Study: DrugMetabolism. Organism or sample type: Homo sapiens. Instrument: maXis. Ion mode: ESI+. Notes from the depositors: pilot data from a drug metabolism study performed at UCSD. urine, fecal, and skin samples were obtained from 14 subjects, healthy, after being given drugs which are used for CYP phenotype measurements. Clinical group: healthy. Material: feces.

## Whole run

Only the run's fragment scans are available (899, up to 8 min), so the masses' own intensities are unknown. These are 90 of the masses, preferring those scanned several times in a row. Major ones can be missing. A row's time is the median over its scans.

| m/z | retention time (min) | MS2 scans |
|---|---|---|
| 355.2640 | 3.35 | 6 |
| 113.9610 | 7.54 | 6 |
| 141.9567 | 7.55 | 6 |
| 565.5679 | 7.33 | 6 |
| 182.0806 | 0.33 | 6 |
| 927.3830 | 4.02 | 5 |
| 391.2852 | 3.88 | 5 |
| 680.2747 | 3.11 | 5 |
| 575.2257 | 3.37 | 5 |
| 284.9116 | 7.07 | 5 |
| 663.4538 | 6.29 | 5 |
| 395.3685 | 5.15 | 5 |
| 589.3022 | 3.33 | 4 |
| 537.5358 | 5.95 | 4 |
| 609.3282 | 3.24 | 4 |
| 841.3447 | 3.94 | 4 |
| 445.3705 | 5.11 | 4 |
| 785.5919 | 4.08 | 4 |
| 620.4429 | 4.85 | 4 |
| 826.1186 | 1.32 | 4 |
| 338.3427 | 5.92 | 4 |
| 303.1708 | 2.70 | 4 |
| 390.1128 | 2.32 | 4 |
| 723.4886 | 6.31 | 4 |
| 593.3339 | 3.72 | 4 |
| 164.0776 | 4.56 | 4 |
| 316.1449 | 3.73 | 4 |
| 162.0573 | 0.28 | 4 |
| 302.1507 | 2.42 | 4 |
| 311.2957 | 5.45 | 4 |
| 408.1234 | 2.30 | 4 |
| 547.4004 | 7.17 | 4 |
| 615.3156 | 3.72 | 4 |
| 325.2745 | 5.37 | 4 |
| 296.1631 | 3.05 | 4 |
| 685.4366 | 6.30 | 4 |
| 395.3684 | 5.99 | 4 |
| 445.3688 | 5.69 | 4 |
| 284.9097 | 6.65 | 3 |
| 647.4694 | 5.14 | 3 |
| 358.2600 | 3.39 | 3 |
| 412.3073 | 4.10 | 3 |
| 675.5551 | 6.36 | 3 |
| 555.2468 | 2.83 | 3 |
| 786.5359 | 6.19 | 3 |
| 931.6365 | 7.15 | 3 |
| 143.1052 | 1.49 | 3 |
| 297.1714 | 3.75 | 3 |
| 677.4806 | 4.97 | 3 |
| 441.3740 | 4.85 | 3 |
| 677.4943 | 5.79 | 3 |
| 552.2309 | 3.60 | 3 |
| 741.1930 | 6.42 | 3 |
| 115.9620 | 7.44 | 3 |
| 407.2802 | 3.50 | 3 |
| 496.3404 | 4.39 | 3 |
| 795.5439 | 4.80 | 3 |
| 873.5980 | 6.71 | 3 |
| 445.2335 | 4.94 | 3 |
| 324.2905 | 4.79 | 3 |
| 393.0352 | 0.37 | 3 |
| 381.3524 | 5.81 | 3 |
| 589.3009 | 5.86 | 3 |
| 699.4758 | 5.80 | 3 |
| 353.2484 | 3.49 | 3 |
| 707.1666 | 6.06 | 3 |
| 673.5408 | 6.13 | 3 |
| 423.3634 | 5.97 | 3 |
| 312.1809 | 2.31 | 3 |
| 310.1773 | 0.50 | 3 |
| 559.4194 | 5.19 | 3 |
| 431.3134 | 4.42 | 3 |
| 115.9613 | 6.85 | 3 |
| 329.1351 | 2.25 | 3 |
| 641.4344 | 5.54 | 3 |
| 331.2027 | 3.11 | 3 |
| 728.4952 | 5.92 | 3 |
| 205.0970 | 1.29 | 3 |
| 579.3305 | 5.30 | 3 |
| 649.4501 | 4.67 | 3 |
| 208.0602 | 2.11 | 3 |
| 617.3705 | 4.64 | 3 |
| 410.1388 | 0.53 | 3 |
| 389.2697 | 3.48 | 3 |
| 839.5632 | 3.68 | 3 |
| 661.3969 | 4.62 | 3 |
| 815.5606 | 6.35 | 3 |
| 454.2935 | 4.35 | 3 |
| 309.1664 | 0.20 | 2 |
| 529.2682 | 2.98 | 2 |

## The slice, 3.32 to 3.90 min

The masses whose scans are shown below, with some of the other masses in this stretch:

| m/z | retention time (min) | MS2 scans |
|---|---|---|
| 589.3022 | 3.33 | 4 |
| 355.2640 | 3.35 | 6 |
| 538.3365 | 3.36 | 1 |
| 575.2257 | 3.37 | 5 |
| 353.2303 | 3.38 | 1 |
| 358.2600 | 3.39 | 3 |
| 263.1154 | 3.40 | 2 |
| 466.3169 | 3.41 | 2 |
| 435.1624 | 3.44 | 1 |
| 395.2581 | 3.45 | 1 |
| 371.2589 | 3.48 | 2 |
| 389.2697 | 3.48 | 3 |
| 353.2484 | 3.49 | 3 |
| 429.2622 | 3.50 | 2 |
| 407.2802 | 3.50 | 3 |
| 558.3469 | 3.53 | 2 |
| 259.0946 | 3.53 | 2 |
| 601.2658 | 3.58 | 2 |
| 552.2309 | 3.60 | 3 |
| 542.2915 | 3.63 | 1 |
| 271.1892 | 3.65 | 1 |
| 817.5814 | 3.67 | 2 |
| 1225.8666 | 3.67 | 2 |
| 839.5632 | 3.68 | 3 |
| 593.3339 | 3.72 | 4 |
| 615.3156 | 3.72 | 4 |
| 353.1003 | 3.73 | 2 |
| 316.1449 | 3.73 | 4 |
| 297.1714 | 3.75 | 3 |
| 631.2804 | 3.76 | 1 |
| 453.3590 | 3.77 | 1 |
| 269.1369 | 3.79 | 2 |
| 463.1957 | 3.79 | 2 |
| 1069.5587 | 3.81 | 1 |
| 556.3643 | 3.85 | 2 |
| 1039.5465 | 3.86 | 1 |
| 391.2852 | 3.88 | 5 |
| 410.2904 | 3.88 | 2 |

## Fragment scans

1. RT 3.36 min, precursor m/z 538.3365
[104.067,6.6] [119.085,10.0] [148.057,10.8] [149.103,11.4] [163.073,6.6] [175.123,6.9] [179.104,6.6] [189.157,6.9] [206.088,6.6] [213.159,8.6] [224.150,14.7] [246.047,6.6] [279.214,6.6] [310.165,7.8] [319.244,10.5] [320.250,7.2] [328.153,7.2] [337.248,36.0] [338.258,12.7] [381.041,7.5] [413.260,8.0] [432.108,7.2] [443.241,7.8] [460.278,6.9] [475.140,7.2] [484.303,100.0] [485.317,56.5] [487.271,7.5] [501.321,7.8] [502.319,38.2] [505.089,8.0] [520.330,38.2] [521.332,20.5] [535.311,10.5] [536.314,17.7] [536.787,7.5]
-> [M+H]+ of C29H47NO8; a weak lead is Glu-CA, CC(CCC(=O)NC(CCC(=O)O)C(=O)O)C1CCC2C3C(O)CC4CC(O)CCC4(C)C3CC(O)C12C or something close to it. (p = 0.56).
Assigned peaks:
  520.330 C29H46NO7+ (loss of H2O)
  502.319 C29H44NO6+ (loss of 2 H2O)
  484.303 C29H42NO5+ (loss of 3 H2O)
  443.241 C26H35O6+
  319.244 C17H35O5+
  310.165 C16H24NO5+
  279.214 C14H31O5+
  224.150 C9H22NO5+
  179.104 C11H15O2+
  119.085 C9H11+
Structure candidates for C29H47NO8 [M+H]+, most likely first:
  6% Glu-CA, CC(CCC(=O)NC(CCC(=O)O)C(=O)O)C1CCC2C3C(O)CC4CC(O)CCC4(C)C3CC(O)C12C
  3% COC(=O)C(CC(=O)O)NC(=O)CCC(C)C1CCC2C3C(O)CC4CC(O)CCC4(C)C3CC(O)C12C (in silico)
  3% COC(=O)CC(NC(=O)CCC(C)C1CCC2C3C(O)CC4CC(O)CCC4(C)C3CC(O)C12C)C(=O)O (in silico)
  88% other

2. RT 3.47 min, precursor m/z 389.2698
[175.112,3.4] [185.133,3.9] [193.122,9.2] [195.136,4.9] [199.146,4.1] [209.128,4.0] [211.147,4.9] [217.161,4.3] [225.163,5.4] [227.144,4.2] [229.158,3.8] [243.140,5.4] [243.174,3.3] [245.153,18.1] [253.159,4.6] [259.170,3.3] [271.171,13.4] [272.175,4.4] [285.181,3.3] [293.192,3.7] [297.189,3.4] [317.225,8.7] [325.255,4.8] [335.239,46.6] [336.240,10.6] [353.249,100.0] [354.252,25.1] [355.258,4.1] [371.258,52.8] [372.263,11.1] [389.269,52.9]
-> Ion formula C24H37O4+; adduct and structure open. (p = 1.00).
Assigned peaks:
  389.269 precursor
  371.258 C24H35O3+ (loss of H2O)
  353.249 C24H33O2+ (loss of 2 H2O)
  335.239 C24H31O+ (loss of 3 H2O)
  317.225 C24H29+
  271.171 C18H23O2+ (loss of C6H14O2)
  245.153 C16H21O2+ (loss of C8H16O2)
  227.144 C16H19O+ (loss of C8H18O3)
  225.163 C17H21+ (loss of C7H16O4)
  211.147 C16H19+ (loss of C8H18O4)
  199.146 C15H19+ (loss of C9H18O4)
  195.136 C12H19O2+ (loss of C12H18O2)
  193.122 C12H17O2+ (loss of C12H20O2)

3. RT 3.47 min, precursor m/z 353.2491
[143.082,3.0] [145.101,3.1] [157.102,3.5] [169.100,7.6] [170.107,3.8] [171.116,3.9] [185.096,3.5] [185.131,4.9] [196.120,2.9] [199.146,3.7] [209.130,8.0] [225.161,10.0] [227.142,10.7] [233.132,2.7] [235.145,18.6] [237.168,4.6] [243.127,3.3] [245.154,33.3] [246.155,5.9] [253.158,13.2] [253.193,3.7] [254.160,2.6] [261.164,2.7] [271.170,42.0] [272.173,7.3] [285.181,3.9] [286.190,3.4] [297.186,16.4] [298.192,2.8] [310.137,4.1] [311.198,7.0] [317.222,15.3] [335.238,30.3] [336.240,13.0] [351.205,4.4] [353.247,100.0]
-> Ion formula C24H33O2+; adduct and structure open. May be an in-source fragment. (p = 1.00).
Assigned peaks:
  353.247 precursor
  335.238 C24H31O+ (loss of H2O)
  317.222 C24H29+ (loss of 2 H2O)
  311.198 C21H27O2+ (loss of C3H6)
  297.186 C20H25O2+ (loss of C4H8)
  285.181 C19H25O2+ (loss of C5H8)
  271.170 C18H23O2+ (loss of C6H10)
  253.193 C19H25+ (loss of C5H8O2)
  253.158 C18H21O+ (loss of C6H12O)
  245.154 C16H21O2+ (loss of C8H12)
  235.145 C18H19+ (loss of C6H14O2)
  227.142 C16H19O+ (loss of C8H14O)
  225.161 C17H21+ (loss of C7H12O2)
  209.130 C16H17+ (loss of C8H16O2)
  199.146 C15H19+ (loss of C9H14O2)
  185.131 C14H17+ (loss of C10H16O2)
  185.096 C13H13O+ (loss of C11H20O)
  171.116 C13H15+ (loss of C11H18O2)
  169.100 C13H13+ (loss of C11H20O2)
  145.101 C11H13+

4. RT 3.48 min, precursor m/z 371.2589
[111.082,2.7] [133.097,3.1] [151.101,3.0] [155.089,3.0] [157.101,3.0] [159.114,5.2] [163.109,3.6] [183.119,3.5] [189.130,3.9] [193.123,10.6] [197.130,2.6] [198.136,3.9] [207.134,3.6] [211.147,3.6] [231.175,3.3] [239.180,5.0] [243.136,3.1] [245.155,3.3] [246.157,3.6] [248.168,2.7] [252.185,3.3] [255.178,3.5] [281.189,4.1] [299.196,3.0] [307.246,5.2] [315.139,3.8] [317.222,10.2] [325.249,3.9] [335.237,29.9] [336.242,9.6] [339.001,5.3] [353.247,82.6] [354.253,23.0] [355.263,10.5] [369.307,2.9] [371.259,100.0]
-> Ion formula C24H35O3+; adduct and structure open. May be an in-source fragment. (p = 0.95).
Assigned peaks:
  371.259 precursor
  353.247 C24H33O2+ (loss of H2O)
  335.237 C24H31O+ (loss of 2 H2O)
  325.249 C23H33O+ (loss of CH2O2)
  317.222 C24H29+ (loss of 3 H2O)
  281.189 C20H25O+ (loss of C4H10O2)
  239.180 C18H23+ (loss of C6H12O3)
  231.175 C16H23O+ (loss of C8H12O2)
  211.147 C16H19+ (loss of C8H16O3)
  193.123 C12H17O2+ (loss of C12H18O)

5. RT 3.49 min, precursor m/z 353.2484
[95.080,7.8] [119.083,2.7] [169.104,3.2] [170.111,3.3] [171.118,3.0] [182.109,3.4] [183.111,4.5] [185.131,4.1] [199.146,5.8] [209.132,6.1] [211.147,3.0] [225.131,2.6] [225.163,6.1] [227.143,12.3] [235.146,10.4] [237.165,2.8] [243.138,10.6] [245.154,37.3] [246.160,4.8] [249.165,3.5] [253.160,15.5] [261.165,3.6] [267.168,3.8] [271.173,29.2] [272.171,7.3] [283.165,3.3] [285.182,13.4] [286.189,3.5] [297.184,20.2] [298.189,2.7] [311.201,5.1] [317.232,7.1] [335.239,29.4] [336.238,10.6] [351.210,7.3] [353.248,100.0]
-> Ion formula C24H33O2+; adduct and structure open. May be an in-source fragment. (p = 1.00).
Assigned peaks:
  353.248 precursor
  335.239 C24H31O+ (loss of H2O)
  311.201 C21H27O2+ (loss of C3H6)
  297.184 C20H25O2+ (loss of C4H8)
  285.182 C19H25O2+ (loss of C5H8)
  283.165 C19H23O2+ (loss of C5H10)
  253.160 C18H21O+ (loss of C6H12O)
  249.165 C19H21+ (loss of C5H12O2)
  245.154 C16H21O2+ (loss of C8H12)
  243.138 C16H19O2+ (loss of C8H14)
  235.146 C18H19+ (loss of C6H14O2)
  227.143 C16H19O+ (loss of C8H14O)
  225.163 C17H21+ (loss of C7H12O2)
  211.147 C16H19+ (loss of C8H14O2)
  209.132 C16H17+ (loss of C8H16O2)
  199.146 C15H19+ (loss of C9H14O2)
  185.131 C14H17+ (loss of C10H16O2)
  171.118 C13H15+ (loss of C11H18O2)

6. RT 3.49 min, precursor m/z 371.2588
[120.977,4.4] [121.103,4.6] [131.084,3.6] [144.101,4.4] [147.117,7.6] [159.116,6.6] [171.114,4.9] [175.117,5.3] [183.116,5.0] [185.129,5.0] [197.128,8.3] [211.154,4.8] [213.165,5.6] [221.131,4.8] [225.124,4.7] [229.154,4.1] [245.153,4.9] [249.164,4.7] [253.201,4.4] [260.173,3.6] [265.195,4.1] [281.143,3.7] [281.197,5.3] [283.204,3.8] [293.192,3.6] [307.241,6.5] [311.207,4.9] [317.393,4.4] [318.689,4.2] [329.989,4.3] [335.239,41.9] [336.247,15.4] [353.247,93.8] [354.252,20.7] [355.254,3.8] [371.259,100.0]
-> Ion formula C24H35O3+; adduct and structure open. May be an in-source fragment. (p = 0.95).
Assigned peaks:
  371.259 precursor
  353.247 C24H33O2+ (loss of H2O)
  307.241 C23H31+ (loss of CH2O2 + H2O)
  283.204 C20H27O+ (loss of C4H8O2)
  265.195 C20H25+ (loss of C4H10O3)
  245.153 C16H21O2+ (loss of C8H14O)
  225.124 C16H17O+ (loss of C8H18O2)
  183.116 C14H15+ (loss of C10H20O3)
  171.114 C13H15+
  159.116 C12H15+
  147.117 C11H15+

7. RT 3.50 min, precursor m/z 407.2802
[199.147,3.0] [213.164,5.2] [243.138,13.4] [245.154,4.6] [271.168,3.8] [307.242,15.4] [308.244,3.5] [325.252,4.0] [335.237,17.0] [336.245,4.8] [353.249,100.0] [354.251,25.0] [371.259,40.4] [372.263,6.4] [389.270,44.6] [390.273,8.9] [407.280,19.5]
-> [M+H]+ of C24H38O5; best candidate, uncertain: 3-alpha-7-beta-12-keto, CC(CCC(=O)O)C1CCC2C3C(O)CC4CC(O)CCC4(C)C3CC(=O)C12C. (p = 0.57).
Assigned peaks:
  407.280 precursor
  389.270 C24H37O4+ (loss of H2O)
  371.259 C24H35O3+ (loss of 2 H2O)
  353.249 C24H33O2+ (loss of 3 H2O)
  335.237 C24H31O+
  325.252 C23H33O+
  307.242 C23H31+
  245.154 C16H21O2+ (loss of C8H18O3)
  213.164 C16H21+ (loss of C8H18O5)
Structure candidates for C24H38O5 [M+H]+, most likely first:
  57% 3-alpha-7-beta-12-keto, CC(CCC(=O)O)C1CCC2C3C(O)CC4CC(O)CCC4(C)C3CC(=O)C12C
  5% 3alpha,12beta-Dihydroxy-11-oxo-5beta-cholan-24-oic Acid, CC(CCC(=O)O)C1CCC2C3CCC4CC(O)CCC4(C)C3C(=O)C(O)C12C
  4% CC(CCC(=O)O)C1CC(=O)C2C3CCC4CC(O)CCC4(C)C3CC(O)C12C
  34% other

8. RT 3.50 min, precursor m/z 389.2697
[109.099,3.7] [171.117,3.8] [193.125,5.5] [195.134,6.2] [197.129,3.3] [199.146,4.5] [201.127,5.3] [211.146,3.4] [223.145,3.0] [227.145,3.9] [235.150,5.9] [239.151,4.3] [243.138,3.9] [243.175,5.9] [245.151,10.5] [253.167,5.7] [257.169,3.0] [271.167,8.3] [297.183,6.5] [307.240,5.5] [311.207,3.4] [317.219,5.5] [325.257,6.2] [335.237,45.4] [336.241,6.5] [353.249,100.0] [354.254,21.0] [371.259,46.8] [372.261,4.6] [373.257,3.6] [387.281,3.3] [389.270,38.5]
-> Comes out with scan 7, and together they fit one molecule, C24H38O5, as [M+H]+ there and [M+H-H2O]+ here. So this ion is probably C24H37O4+.
Assigned peaks:
  389.270 precursor
  371.259 C24H35O3+ (loss of H2O)
  353.249 C24H33O2+ (loss of 2 H2O)
  335.237 C24H31O+ (loss of 3 H2O)
  307.240 C23H31+
  271.167 C18H23O2+ (loss of C6H14O2)
  245.151 C16H21O2+ (loss of C8H16O2)
  243.175 C17H23O+ (loss of C7H14O3)
  201.127 C14H17O+ (loss of C10H20O3)
  199.146 C15H19+ (loss of C9H18O4)

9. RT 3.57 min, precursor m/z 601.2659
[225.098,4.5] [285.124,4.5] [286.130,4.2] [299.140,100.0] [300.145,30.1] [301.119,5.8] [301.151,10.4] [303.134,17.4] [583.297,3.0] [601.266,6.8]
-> C33H37N4O7+; most likely C33H36N4O7 as [M+H]+. No structure assigned. (p = 0.90)

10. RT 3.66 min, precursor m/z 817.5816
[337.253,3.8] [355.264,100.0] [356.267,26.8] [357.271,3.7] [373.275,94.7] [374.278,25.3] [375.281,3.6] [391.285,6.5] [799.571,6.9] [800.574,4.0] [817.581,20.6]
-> Ion formula C48H81O10+; adduct and structure open. (p = 1.00).
Assigned peaks:
  817.581 precursor
  799.571 C48H79O9+ (loss of H2O)
  391.285 C24H39O4+
  373.275 C24H37O3+
  355.264 C24H35O2+

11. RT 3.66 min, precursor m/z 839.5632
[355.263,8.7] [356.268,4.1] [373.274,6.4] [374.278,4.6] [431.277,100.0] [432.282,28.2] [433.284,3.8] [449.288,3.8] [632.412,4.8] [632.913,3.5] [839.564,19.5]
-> Ion formula C48H80NaO10+; adduct and structure open. (p = 1.00).
Assigned peaks:
  839.564 precursor
  373.274 C24H37O3+
  355.263 C24H35O2+

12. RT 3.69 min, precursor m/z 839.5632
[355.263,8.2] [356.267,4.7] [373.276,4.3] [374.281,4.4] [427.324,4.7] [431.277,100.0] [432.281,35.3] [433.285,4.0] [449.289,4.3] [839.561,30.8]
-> Ion formula C48H80NaO10+; adduct and structure open. (p = 1.00). Likely class: Steroids and steroid derivatives.
Assigned peaks:
  839.561 precursor
  373.276 C24H37O3+
  355.263 C24H35O2+

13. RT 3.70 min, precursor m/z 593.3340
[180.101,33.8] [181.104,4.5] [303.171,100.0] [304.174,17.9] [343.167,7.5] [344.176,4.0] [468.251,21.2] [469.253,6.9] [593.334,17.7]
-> C33H45N4O6+; most likely C33H44N4O6 as [M+H]+. No structure assigned. (p = 0.99).
Assigned peaks:
  593.334 precursor
  344.176 C22H22N3O+
  180.101 C10H14NO2+
Structure candidates for C33H44N4O6 [M+H]+, most likely first:
  47% Urobilinogen, CCC1=C(C)C(Cc2[nH]c(Cc3[nH]c(CC4NC(=O)C(C)=C4CC)c(C)c3CCC(=O)O)c(CCC(=O)O)c2C)NC1=O
  14% CCC1=C(C)C(Cc2[nH]c(Cc3[nH]c(CC4NC(=O)C(CC)=C4C)c(C)c3CCC(=O)O)c(CCC(=O)O)c2C)NC1=O
  39% other

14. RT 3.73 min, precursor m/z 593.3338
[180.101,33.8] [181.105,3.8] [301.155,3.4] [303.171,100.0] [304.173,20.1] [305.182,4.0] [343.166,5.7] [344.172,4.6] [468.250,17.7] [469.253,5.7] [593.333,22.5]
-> C33H45N4O6+; most likely C33H44N4O6 as [M+H]+. No structure assigned. (p = 0.99). Likely class: Tetrapyrroles and derivatives.
Assigned peaks:
  593.333 precursor
  180.101 C10H14NO2+
Structure candidates for C33H44N4O6 [M+H]+, most likely first:
  47% Urobilinogen, CCC1=C(C)C(Cc2[nH]c(Cc3[nH]c(CC4NC(=O)C(C)=C4CC)c(C)c3CCC(=O)O)c(CCC(=O)O)c2C)NC1=O
  14% CCC1=C(C)C(Cc2[nH]c(Cc3[nH]c(CC4NC(=O)C(CC)=C4C)c(C)c3CCC(=O)O)c(CCC(=O)O)c2C)NC1=O
  39% other

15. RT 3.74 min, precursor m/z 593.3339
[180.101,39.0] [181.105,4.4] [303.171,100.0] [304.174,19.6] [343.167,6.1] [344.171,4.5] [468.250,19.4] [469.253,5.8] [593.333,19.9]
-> C33H45N4O6+; most likely C33H44N4O6 as [M+H]+. No structure assigned. (p = 0.99).
Assigned peaks:
  593.333 precursor
  180.101 C10H14NO2+
Structure candidates for C33H44N4O6 [M+H]+, most likely first:
  47% Urobilinogen, CCC1=C(C)C(Cc2[nH]c(Cc3[nH]c(CC4NC(=O)C(C)=C4CC)c(C)c3CCC(=O)O)c(CCC(=O)O)c2C)NC1=O
  14% CCC1=C(C)C(Cc2[nH]c(Cc3[nH]c(CC4NC(=O)C(CC)=C4C)c(C)c3CCC(=O)O)c(CCC(=O)O)c2C)NC1=O
  39% other

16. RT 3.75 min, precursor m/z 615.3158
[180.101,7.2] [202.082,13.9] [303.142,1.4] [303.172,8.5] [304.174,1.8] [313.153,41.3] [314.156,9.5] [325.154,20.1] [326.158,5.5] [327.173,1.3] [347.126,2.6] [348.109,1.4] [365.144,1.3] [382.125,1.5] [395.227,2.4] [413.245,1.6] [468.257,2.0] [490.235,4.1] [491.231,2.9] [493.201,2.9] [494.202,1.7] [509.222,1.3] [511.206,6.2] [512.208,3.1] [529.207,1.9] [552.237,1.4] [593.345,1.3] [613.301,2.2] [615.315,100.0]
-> Comes out with scan 13, and together they fit one molecule, C33H44N4O6, as [M+H]+ there and [M+Na]+ here. [M+Na]+ of C33H44N4O6; best candidate, uncertain: Urobilinogen, CCC1=C(C)C(Cc2[nH]c(Cc3[nH]c(CC4NC(=O)C(C)=C4CC)c(C)c3CCC(=O)O)c(CCC(=O)O)c2C)NC1=O. (p = 0.65).
Assigned peaks:
  615.315 precursor
  529.207 C27H30N4NaO6+ (loss of C6H14)
  511.206 C30H32NaO6+ (loss of C3H12N4)
  180.101 C10H14NO2+
Structure candidates for C33H44N4O6 [M+Na]+, most likely first:
  65% Urobilinogen, CCC1=C(C)C(Cc2[nH]c(Cc3[nH]c(CC4NC(=O)C(C)=C4CC)c(C)c3CCC(=O)O)c(CCC(=O)O)c2C)NC1=O
  9% CCC1=C(C)C(Cc2[nH]c(Cc3[nH]c(CC4NC(=O)C(CC)=C4C)c(C)c3CCC(=O)O)c(CCC(=O)O)c2C)NC1=O
  26% other

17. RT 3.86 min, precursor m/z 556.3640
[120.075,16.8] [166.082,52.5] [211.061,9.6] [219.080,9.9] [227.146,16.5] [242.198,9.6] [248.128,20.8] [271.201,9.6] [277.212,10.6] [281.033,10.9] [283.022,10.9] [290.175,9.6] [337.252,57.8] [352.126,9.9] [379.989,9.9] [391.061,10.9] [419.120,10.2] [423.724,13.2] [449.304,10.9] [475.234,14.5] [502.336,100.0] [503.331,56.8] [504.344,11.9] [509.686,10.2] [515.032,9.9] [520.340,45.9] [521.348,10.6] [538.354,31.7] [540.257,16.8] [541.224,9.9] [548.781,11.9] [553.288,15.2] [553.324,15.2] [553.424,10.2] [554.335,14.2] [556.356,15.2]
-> Ion formula probably C33H50NO6+. This scan alone may not settle the call.

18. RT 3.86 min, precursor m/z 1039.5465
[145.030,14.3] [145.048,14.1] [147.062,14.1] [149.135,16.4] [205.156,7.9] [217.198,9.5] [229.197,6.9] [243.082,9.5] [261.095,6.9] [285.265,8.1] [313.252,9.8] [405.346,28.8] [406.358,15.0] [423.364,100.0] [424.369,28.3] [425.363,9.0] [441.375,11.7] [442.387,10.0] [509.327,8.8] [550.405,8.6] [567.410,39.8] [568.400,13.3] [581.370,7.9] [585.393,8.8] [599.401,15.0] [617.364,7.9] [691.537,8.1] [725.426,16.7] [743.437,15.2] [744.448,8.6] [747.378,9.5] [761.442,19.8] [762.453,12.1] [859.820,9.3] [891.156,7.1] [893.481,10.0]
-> 3-Rha(1-2)Ara(1-2)GluA-22-DDMP Soyasaponenol B (NMR), CC1=C(O)C(=O)CC(OC2CC(C)(C)CC3C4=CCC5C6(C)CCC(OC7OC(C(=O)O)C(O)C(O)C7OC7OCC(O)C(O)C7OC7OC(C)C(O)C(O)C7O)C(C)(CO)C6CCC5(C)C4(C)CCC23C)O1 or a close isomer (C53H82O20, [M+H]+). (p = 0.94). Likely class: Organooxygen compounds.
Assigned peaks:
  893.481 C47H73O16+ (loss of C6H10O4)
  747.378 C36H59O16+
  691.537 C38H75O10+
  617.364 C35H53O9+
  581.370 C32H53O9+
  441.375 C30H49O2+
  425.363 C26H49O4+
  423.364 C30H47O+
  405.346 C30H45+
  313.252 C22H33O+
  261.095 C11H17O7+
  243.082 C18H11O+
  205.156 C14H21O+
  145.048 C6H9O4+

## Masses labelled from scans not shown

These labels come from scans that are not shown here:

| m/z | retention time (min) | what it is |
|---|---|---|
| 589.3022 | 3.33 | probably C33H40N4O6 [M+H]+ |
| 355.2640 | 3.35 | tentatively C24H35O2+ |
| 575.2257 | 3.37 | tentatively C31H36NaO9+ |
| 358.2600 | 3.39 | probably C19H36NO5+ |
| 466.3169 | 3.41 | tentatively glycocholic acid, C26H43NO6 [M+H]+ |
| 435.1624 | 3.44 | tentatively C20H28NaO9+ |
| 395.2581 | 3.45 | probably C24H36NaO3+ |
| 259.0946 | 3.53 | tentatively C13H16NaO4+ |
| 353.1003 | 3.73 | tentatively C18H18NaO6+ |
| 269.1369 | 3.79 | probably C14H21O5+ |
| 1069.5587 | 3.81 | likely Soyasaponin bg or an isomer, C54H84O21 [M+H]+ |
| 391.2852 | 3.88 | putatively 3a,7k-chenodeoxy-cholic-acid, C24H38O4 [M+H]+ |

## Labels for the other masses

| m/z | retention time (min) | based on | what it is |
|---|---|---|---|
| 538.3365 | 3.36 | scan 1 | tentatively Glu-CA or an isomer, C29H47NO8 [M+H]+ |
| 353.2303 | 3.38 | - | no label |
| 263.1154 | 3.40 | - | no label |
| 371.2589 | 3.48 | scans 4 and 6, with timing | probably [M+H-2H2O]+ of the molecule that gives 407.2802 (tentatively 3-alpha-7-beta-12-keto) |
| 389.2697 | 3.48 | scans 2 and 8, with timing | probably [M+H-H2O]+ of the molecule that gives 407.2802 (tentatively 3-alpha-7-beta-12-keto) |
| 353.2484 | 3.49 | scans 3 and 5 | C24H33O2+ |
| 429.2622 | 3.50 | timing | probably [M+Na]+ of the molecule that gives 407.2802 (tentatively 3-alpha-7-beta-12-keto) |
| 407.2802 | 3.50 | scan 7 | tentatively 3-alpha-7-beta-12-keto, C24H38O5 [M+H]+ |
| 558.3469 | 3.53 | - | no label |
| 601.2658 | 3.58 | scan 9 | probably C33H36N4O7 [M+H]+ |
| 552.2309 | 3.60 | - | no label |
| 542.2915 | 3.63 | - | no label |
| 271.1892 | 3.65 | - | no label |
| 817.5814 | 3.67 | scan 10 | C48H81O10+ |
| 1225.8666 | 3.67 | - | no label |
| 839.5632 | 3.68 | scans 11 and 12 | C48H80NaO10+ |
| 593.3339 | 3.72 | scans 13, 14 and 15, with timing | probably [M+H]+ of the molecule that gives 615.3156 (tentatively Urobilinogen) |
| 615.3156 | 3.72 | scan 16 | tentatively Urobilinogen, C33H44N4O6 [M+Na]+ |
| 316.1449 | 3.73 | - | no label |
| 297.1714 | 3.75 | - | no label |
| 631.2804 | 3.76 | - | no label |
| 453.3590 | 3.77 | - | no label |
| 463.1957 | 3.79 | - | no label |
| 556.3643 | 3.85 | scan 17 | tentatively C33H50NO6+ |
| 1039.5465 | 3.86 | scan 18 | 3-Rha(1-2)Ara(1-2)GluA-22-DDMP Soyasaponenol B (NMR) or an isomer, C53H82O20 [M+H]+ |
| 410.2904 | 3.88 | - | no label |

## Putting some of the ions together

- At 3.50 min, 4 masses probably come from one molecule, tentatively 3-alpha-7-beta-12-keto (C24H38O5): 407.2802 [M+H]+, 429.2622 [M+Na]+, 389.2697 [M+H-H2O]+ and 371.2589 [M+H-2H2O]+.
- At 3.72 min, 2 masses probably come from one molecule, tentatively Urobilinogen (C33H44N4O6): 615.3156 [M+Na]+ and 593.3339 [M+H]+.